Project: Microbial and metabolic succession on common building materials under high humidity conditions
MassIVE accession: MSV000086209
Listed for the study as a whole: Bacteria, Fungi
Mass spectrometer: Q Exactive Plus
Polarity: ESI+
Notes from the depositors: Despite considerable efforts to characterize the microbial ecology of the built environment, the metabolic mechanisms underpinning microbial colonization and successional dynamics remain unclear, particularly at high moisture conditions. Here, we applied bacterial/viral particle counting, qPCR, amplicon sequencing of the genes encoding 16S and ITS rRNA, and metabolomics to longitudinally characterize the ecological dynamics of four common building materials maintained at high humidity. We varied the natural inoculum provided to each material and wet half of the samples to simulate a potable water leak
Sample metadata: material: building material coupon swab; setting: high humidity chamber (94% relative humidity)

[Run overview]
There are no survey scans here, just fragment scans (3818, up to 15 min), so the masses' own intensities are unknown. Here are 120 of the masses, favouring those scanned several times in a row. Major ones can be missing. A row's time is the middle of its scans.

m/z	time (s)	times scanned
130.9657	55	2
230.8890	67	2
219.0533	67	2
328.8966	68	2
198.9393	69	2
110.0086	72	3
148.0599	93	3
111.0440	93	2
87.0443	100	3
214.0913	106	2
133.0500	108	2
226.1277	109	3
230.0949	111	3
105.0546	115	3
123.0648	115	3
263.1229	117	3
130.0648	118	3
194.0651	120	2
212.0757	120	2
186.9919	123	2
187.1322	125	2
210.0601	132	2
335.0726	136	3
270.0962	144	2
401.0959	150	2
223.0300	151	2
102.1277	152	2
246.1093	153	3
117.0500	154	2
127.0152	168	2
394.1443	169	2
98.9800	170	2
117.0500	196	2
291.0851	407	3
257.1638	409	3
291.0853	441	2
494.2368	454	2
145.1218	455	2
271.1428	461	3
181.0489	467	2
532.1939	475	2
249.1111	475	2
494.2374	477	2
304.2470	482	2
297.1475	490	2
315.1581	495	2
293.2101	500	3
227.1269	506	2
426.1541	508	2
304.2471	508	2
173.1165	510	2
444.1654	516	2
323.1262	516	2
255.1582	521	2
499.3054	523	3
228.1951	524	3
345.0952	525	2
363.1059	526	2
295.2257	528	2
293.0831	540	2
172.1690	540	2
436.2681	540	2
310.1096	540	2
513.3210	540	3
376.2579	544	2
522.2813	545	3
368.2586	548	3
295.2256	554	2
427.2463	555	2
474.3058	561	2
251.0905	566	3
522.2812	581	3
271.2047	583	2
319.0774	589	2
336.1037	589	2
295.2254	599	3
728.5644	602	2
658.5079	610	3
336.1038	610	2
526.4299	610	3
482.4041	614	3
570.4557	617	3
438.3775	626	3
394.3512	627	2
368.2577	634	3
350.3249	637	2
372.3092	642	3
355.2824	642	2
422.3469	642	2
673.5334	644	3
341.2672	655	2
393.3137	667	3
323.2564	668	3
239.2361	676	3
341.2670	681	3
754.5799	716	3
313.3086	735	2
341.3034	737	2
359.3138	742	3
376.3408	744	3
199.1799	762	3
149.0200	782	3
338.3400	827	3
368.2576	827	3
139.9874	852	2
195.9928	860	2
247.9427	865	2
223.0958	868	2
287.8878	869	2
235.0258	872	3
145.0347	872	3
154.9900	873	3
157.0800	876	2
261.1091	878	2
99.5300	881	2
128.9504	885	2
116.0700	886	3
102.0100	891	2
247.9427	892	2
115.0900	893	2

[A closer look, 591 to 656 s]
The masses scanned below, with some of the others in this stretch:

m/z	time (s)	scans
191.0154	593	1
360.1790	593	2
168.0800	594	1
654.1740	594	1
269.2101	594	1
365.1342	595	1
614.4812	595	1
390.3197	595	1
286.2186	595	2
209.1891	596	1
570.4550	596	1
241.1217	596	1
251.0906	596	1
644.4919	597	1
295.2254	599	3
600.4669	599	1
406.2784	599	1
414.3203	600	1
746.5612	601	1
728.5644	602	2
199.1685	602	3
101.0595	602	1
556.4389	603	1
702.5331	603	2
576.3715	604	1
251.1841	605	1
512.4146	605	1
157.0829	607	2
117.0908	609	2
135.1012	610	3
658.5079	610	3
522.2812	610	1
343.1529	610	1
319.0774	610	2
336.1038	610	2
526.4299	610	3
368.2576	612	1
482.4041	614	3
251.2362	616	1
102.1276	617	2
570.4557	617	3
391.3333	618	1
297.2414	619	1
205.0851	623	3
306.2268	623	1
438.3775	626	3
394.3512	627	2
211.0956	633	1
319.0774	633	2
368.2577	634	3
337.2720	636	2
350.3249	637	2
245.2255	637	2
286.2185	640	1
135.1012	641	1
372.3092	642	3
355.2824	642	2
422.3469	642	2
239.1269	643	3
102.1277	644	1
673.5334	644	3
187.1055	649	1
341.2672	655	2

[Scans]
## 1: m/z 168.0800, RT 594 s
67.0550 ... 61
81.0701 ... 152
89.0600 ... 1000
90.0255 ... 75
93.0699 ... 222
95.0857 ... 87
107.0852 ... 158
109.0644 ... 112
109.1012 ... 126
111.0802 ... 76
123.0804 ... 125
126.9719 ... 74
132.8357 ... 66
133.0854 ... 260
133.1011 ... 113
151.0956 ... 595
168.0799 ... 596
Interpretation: Small ions: 95.0857 C7H11+, 93.0699 C7H9+, 89.0600 C4H9O2+, 67.0550 C5H7+.

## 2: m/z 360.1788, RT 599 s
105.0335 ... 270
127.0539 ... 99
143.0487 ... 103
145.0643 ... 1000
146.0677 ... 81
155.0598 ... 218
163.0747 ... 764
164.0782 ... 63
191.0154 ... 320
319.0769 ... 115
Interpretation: Ion C20H26NO5+, likely [M+NH4]+ of C20H22O5; structure open.
Fragment ions:
  105.0335 = C7H5O+
  127.0539 = C10H7+
  143.0487 = C10H7O+
  145.0643 = C10H9O+
  163.0747 = C10H11O2+

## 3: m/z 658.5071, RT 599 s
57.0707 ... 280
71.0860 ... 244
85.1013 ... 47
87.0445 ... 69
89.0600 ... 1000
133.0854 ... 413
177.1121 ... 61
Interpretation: [M+NH4]+ of C33H68O11; a weak lead is C13-Alcohol-10-ethoxylate, CCCCCCCCCCCCCOCCOCCOCCOCCOCCOCCOCCOCCOCCOCCO or something close to it. Likely class: Organooxygen compounds.
Structure candidates for C33H68O11 [M+NH4]+, most likely first:
  C13-Alcohol-10-ethoxylate, CCCCCCCCCCCCCOCCOCCOCCOCCOCCOCCOCCOCCOCCOCCO: 0.38
  CC(C)CCCCCCCCCCOCCOCCOCCOCCOCCOCCOCCOCCOCCOCCO: 0.04
  not listed: 0.58
Fragment ions:
  57.0707 = C4H9+
  71.0860 = C5H11+
  85.1013 = C6H13+
  87.0445 = C4H7O2+
  89.0600 = C4H9O2+
  133.0854 = C6H13O3+
  177.1121 = C8H17O4+

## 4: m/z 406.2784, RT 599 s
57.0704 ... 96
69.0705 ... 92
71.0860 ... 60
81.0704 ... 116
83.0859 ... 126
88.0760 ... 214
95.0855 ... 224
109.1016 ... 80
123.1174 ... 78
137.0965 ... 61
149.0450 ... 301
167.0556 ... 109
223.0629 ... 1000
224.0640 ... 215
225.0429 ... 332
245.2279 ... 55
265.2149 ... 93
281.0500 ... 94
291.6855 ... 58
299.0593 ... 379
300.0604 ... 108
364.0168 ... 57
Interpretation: Reads as siloxane background ion.

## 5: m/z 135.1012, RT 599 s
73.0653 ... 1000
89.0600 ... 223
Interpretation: Likely 2-(2-Ethoxyethoxy)ethanol, CCOCCOCCO (C6H14O3, [M+H]+). Likely class: Organooxygen compounds.
Structure candidates for C6H14O3 [M+H]+, most likely first:
  2-(2-Ethoxyethoxy)ethanol, CCOCCOCCO: 0.80
  not listed: 0.20
Fragment ions:
  73.0653 = C4H9O+ (*CCOCC)
  89.0600 = C4H9O2+

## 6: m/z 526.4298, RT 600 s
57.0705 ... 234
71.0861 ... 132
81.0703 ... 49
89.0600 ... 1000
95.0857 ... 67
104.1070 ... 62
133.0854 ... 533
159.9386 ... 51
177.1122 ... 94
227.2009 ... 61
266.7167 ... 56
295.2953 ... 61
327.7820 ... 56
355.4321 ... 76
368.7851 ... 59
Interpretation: [M+NH4]+ of C27H56O8; a weak lead is CCCCCCCCCCCCCOCCOCCOCCOCCOCCOCCOCCO or something close to it. Likely class: Organooxygen compounds.
Fragment ions:
  57.0705 = C4H9+
  71.0861 = C5H11+
  81.0703 = C6H9+
  95.0857 = C7H11+
  227.2009 = C14H27O2+

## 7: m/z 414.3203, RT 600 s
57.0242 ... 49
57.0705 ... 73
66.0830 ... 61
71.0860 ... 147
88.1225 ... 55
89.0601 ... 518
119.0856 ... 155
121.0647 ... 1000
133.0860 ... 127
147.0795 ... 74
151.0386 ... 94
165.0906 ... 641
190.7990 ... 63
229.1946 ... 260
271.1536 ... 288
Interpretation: [M+NH4]+ of C23H40O5; a weak lead is nonoxynol 4, CCCCCCCCCc1ccc(OCCOCCOCCOCCO)cc1 or something close to it.
Fragment ions:
  57.0705 = C4H9+
  71.0860 = C5H11+
  119.0856 = C9H11+
  121.0647 = C8H9O+
  147.0795 = C10H11O+
  151.0386 = C8H7O3+
  165.0906 = C10H13O2+
  271.1536 = C14H23O5+

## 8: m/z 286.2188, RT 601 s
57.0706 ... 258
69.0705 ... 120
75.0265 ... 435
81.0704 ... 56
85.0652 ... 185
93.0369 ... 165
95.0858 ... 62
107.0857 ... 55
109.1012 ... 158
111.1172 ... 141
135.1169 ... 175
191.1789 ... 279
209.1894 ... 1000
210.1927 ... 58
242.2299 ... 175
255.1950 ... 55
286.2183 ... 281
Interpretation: Candidate ion formulas, none certain: C16H32NOS+ 0.83. The first would be C16H31NOS as [M+H]+. If C16H32NOS+: assigned ions: 209.1894 C14H25O+, 191.1789 C14H23+, 135.1169 C10H15+, 111.1172 C8H15+, 109.1012 C8H13+, 107.0857 C8H11+, 95.0858 C7H11+, 93.0369 C3H9OS+, 85.0652 C5H9O+, 81.0704 C6H9+, 75.0265 C3H7S+, 69.0705 C5H9+, 57.0706 C4H9+.

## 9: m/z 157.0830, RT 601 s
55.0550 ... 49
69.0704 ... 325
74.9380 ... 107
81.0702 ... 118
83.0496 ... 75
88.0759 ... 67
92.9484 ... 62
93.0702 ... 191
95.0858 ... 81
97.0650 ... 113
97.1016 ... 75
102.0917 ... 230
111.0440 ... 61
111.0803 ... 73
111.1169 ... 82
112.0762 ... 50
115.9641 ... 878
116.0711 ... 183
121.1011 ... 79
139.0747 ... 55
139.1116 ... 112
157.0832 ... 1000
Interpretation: Ion formula probably C6H14NaO3+. Another ion of the same compound would help confirm this. Much of the strong signal is not assigned to this ion.

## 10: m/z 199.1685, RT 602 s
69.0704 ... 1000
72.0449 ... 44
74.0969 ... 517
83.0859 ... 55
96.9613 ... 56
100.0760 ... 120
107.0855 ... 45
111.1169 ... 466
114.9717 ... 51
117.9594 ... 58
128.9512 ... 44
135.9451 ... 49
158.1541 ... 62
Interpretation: Ion C12H23O2+, likely [M+H]+ of C12H22O2; structure open.
Fragment ions:
  69.0704 = C5H9+
  83.0859 = C6H11+
  107.0855 = C8H11+
  111.1169 = C8H15+

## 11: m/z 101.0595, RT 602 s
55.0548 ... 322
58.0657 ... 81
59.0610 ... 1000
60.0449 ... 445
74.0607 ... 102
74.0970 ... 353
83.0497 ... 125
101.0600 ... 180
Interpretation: The ion is C5H9O2+. Much of the strong signal is not assigned to this ion.

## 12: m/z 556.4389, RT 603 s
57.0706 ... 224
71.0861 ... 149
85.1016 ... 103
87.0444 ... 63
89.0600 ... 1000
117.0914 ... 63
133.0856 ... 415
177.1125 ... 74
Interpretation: Likely Octaethylene glycol monododecyl ether, CCCCCCCCCCCCOCCOCCOCCOCCOCCOCCOCCOCCO or a close isomer (C28H58O9, [M+NH4]+). Likely class: Organooxygen compounds.
Fragment ions:
  57.0706 = C4H9+
  71.0861 = C5H11+
  85.1016 = C6H13+
  87.0444 = C4H7O2+
  89.0600 = C4H9O2+
  117.0914 = C6H13O2+
  133.0856 = C6H13O3+
  177.1125 = C8H17O4+

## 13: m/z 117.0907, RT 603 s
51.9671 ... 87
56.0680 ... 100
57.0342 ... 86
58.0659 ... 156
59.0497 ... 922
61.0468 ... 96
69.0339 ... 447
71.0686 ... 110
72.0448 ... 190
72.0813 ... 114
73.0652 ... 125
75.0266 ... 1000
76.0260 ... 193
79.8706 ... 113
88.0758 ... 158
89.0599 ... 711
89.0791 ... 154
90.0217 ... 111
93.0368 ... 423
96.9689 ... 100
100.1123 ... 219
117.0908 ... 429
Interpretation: Ion formula probably C6H13O2+. May be an in-source fragment. Much of the strong signal is not assigned to this ion.

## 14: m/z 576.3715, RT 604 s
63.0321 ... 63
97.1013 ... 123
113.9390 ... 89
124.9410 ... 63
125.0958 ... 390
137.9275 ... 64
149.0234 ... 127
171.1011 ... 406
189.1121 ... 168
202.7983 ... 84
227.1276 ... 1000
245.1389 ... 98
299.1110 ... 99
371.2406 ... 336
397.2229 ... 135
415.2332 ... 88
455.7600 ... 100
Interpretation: Ion formula probably C29H54NO10+.
Fragment ions:
  97.1013 = C7H13+
  125.0958 = C8H13O+
  149.0234 = C8H5O3+
  171.1011 = C9H15O3+
  189.1121 = C9H17O4+
  227.1276 = C12H19O4+
  245.1389 = C12H21O5+
  299.1110 = C14H19O7+
  371.2406 = C20H35O6+
  415.2332 = C21H35O8+

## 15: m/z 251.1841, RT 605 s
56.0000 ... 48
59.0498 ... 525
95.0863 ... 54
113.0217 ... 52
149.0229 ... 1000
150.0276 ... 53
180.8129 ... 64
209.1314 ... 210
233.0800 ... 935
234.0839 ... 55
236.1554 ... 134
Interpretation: Small ions: 95.0863 C7H11+, 59.0498 C3H7O+.

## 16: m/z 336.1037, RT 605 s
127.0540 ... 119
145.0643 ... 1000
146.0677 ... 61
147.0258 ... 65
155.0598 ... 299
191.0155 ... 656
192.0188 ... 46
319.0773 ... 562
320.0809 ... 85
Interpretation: Ion formula probably C20H18NO2S+.
Structure candidates for C20H14O2S [M+NH4]+, most likely first:
  1-naphthalen-1-ylsulfonylnaphthalene, O=S(=O)(c1cccc2ccccc12)c1cccc2ccccc12: 0.21
  2-naphthalen-2-ylsulfonylnaphthalene, O=S(=O)(c1ccc2ccccc2c1)c1ccc2ccccc2c1: 0.11
  2-naphthalen-1-ylsulfonylnaphthalene, O=S(=O)(c1ccc2ccccc2c1)c1cccc2ccccc12: 0.06
  not listed: 0.62
Fragment ions:
  127.0540 = C10H7+
  145.0643 = C10H9O+
  147.0258 = C9H7S+
  191.0155 = C10H7O2S+
  319.0773 = C20H15O2S+

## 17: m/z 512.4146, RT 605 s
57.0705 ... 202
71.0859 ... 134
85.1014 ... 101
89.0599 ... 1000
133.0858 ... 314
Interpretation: [M+NH4]+ of C26H54O8; a weak lead is Dodecylheptaglycol, CCCCCCCCCCCCOCCOCCOCCOCCOCCOCCOCCO or something close to it. Likely class: Organooxygen compounds.
Fragment ions:
  57.0705 = C4H9+
  71.0859 = C5H11+
  85.1014 = C6H13+
  89.0599 = C4H9O2+
  133.0858 = C6H13O3+

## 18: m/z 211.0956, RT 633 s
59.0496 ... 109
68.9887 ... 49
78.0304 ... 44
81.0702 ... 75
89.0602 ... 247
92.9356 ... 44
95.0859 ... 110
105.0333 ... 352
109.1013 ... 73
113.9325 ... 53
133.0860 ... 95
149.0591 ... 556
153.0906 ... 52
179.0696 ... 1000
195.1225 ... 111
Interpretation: Ion C11H15O4+, likely [M+H]+ of C11H14O4; structure open. Likely class: Benzene and substituted derivatives.
Fragment ions:
  59.0496 = C3H7O+
  81.0702 = C6H9+
  89.0602 = C4H9O2+
  95.0859 = C7H11+
  105.0333 = C7H5O+
  109.1013 = C8H13+
  149.0591 = C9H9O2+
  153.0906 = C9H13O2+
  179.0696 = C10H11O3+

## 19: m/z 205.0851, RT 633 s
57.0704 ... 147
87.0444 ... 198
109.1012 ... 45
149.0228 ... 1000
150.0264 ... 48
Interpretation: The ion is C12H13O3+.
Fragment ions:
  57.0704 = C4H9+
  87.0444 = C4H7O2+
  149.0228 = C8H5O3+

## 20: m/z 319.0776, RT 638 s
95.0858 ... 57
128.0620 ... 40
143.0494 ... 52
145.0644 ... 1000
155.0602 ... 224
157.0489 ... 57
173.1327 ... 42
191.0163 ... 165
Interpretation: Ion C20H15O2S+, likely [M+H]+ of C20H14O2S; structure open.
Structure candidates for C20H14O2S [M+H]+, most likely first:
  2-naphthalen-2-ylsulfonylnaphthalene, O=S(=O)(c1ccc2ccccc2c1)c1ccc2ccccc2c1: 0.18
  1-naphthalen-1-ylsulfonylnaphthalene, O=S(=O)(c1cccc2ccccc12)c1cccc2ccccc12: 0.15
  2-naphthalen-1-ylsulfonylnaphthalene, O=S(=O)(c1ccc2ccccc2c1)c1cccc2ccccc12: 0.10
  not listed: 0.57
Fragment ions:
  143.0494 = C10H7O+
  145.0644 = C10H9O+
  191.0163 = C10H7O2S+

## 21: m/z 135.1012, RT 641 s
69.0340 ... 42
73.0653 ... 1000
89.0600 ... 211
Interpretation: The ion is C6H15O3+. Likely class: Organooxygen compounds.
Fragment ions:
  69.0340 = C4H5O+
  73.0653 = C4H9O+
  89.0600 = C4H9O2+

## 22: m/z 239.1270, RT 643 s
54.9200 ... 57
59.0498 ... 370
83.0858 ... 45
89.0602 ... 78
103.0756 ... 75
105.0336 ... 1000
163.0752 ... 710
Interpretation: Ion C13H19O4+, likely [M+H]+ of C13H18O4; structure open.
Structure candidates for C13H18O4 [M+H]+, most likely first:
  2-[2-(2-methoxyethoxy)ethoxy]-1-phenylethanone, COCCOCCOCC(=O)c1ccccc1: 0.14
  1-(2-hydroxypropoxy)propan-2-yl benzoate, CC(O)COCC(C)OC(=O)c1ccccc1: 0.09
  not listed: 0.77
Fragment ions:
  59.0498 = C3H7O+
  83.0858 = C6H11+
  89.0602 = C4H9O2+
  103.0756 = C5H11O2+
  105.0336 = C7H5O+
  163.0752 = C10H11O2+

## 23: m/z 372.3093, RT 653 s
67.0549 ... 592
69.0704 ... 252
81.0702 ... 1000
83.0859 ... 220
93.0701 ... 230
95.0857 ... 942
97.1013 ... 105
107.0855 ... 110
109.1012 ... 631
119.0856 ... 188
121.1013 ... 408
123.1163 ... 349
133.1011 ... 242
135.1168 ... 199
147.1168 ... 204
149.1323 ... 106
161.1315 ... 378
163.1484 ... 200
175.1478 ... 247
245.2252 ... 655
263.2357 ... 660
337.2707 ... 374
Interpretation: Level 3: C21H38O4 | [M+NH4]+ | MG 18:2 or isomer. The chain is known only by its carbons and double bonds. Belongs to monoacylglycerol.
Fragment ions:
  81.0702 = C6H9+
  83.0859 = C6H11+
  93.0701 = C7H9+
  95.0857 = C7H11+
  97.1013 = C7H13+
  107.0855 = C8H11+
  109.1012 = C8H13+
  119.0856 = C9H11+
  121.1013 = C9H13+
  123.1163 = C9H15+
  133.1011 = C10H13+
  135.1168 = C10H15+
  147.1168 = C11H15+
  149.1323 = C11H17+
  161.1315 = C12H17+
  163.1484 = C12H19+
  175.1478 = C13H19+
  245.2252 = C18H29+
  263.2357 = C18H31O+

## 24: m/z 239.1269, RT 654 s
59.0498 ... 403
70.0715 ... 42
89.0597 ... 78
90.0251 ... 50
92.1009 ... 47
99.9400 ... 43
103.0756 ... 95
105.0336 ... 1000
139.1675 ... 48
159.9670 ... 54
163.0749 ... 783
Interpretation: Ion C13H19O4+, likely [M+H]+ of C13H18O4; structure open.
Structure candidates for C13H18O4 [M+H]+, most likely first:
  2-[2-(2-methoxyethoxy)ethoxy]-1-phenylethanone, COCCOCCOCC(=O)c1ccccc1: 0.14
  1-(2-hydroxypropoxy)propan-2-yl benzoate, CC(O)COCC(C)OC(=O)c1ccccc1: 0.09
  not listed: 0.77
Fragment ions:
  59.0498 = C3H7O+
  89.0597 = C4H9O2+
  103.0756 = C5H11O2+
  105.0336 = C7H5O+
  163.0749 = C10H11O2+

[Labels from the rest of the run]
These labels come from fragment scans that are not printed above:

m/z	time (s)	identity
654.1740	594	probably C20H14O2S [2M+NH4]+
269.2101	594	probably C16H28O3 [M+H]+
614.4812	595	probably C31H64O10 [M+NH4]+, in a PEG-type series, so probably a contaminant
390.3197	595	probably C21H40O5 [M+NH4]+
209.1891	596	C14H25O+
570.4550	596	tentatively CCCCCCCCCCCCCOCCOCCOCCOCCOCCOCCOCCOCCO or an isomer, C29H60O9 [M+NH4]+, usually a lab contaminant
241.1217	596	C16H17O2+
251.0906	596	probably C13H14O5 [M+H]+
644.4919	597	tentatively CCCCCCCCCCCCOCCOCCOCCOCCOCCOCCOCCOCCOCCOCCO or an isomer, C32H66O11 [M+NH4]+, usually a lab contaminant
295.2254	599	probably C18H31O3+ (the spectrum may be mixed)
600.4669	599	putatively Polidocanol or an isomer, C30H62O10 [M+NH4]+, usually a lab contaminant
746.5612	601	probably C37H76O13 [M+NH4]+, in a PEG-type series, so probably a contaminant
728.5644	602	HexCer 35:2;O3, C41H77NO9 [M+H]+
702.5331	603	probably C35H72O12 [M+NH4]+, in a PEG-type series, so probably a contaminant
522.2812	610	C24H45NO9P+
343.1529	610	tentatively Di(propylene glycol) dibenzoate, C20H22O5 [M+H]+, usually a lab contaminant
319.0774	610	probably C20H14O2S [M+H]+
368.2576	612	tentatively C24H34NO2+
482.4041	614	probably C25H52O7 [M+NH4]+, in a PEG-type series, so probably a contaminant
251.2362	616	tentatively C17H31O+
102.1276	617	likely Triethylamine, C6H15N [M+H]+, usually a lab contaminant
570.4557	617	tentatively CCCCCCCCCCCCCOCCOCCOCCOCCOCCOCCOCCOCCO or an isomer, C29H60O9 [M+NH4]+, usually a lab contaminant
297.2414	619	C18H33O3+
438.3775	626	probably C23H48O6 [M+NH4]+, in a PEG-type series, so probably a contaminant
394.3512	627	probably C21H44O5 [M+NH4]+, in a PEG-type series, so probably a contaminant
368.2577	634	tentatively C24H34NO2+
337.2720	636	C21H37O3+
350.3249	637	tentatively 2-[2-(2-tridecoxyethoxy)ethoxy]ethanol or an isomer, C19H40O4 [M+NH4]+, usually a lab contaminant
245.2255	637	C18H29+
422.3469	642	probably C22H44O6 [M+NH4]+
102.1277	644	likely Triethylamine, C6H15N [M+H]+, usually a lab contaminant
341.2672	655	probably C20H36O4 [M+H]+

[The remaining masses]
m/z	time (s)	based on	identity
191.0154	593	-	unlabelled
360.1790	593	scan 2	probably C20H22O5 [M+NH4]+
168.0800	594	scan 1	unlabelled
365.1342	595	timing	probably [M+Na]+ of the molecule that gives 360.1790 (C20H22O5)
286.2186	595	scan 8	unlabelled
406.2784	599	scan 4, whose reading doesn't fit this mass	unlabelled
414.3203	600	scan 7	tentatively nonoxynol 4 or an isomer, C23H40O5 [M+NH4]+, usually a lab contaminant
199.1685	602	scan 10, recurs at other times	probably C12H22O2 [M+H]+ (perhaps background, or a peak's tail)
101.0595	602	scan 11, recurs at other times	probably C5H9O2+ (the spectrum may be mixed) (perhaps background, or a peak's tail)
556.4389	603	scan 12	likely Octaethylene glycol monododecyl ether or an isomer, C28H58O9 [M+NH4]+, usually a lab contaminant
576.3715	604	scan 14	tentatively C29H54NO10+
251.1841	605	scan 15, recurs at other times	unlabelled (perhaps background, or a peak's tail)
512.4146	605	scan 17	tentatively Dodecylheptaglycol or an isomer, C26H54O8 [M+NH4]+, usually a lab contaminant
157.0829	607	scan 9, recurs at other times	tentatively C6H14NaO3+ (the spectrum may be mixed) (perhaps background, or a peak's tail)
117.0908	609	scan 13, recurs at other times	tentatively C6H13O2+ (the spectrum may be mixed) (perhaps background, or a peak's tail)
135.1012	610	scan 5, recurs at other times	likely 2-(2-Ethoxyethoxy)ethanol, C6H14O3 [M+H]+, usually a lab contaminant (perhaps background, or a peak's tail)
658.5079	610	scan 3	tentatively C13-Alcohol-10-ethoxylate or an isomer, C33H68O11 [M+NH4]+, usually a lab contaminant
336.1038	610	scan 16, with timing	probably [M+NH4]+ of the molecule that gives 319.0774 (C20H14O2S)
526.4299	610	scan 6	tentatively CCCCCCCCCCCCCOCCOCCOCCOCCOCCOCCOCCO or an isomer, C27H56O8 [M+NH4]+, usually a lab contaminant
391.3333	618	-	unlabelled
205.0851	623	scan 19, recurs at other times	C12H13O3+ (perhaps background, or a peak's tail)
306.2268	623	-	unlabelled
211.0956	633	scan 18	probably C11H14O4 [M+H]+
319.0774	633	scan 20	probably C20H14O2S [M+H]+
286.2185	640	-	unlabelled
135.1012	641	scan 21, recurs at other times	C6H15O3+ (perhaps background, or a peak's tail)
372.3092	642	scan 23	tentatively MG 18:2 or an isomer, C21H38O4 [M+NH4]+
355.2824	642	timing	probably [M+H]+ of the molecule that gives 372.3092 (tentatively MG 18:2 or an isomer)
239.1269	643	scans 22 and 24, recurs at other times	probably C13H18O4 [M+H]+ (perhaps background, or a peak's tail)
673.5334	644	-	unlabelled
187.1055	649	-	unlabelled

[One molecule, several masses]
- At 593 s, 2 masses probably come from one molecule, C20H22O5: 360.1790 [M+NH4]+ and 365.1342 [M+Na]+.
- At 610 s, 2 masses probably come from one molecule, C20H14O2S: 319.0774 [M+H]+ and 336.1038 [M+NH4]+.
- At 642 s, 2 masses probably come from one molecule, tentatively MG 18:2 or an isomer (C21H38O4): 372.3092 [M+NH4]+ and 355.2824 [M+H]+.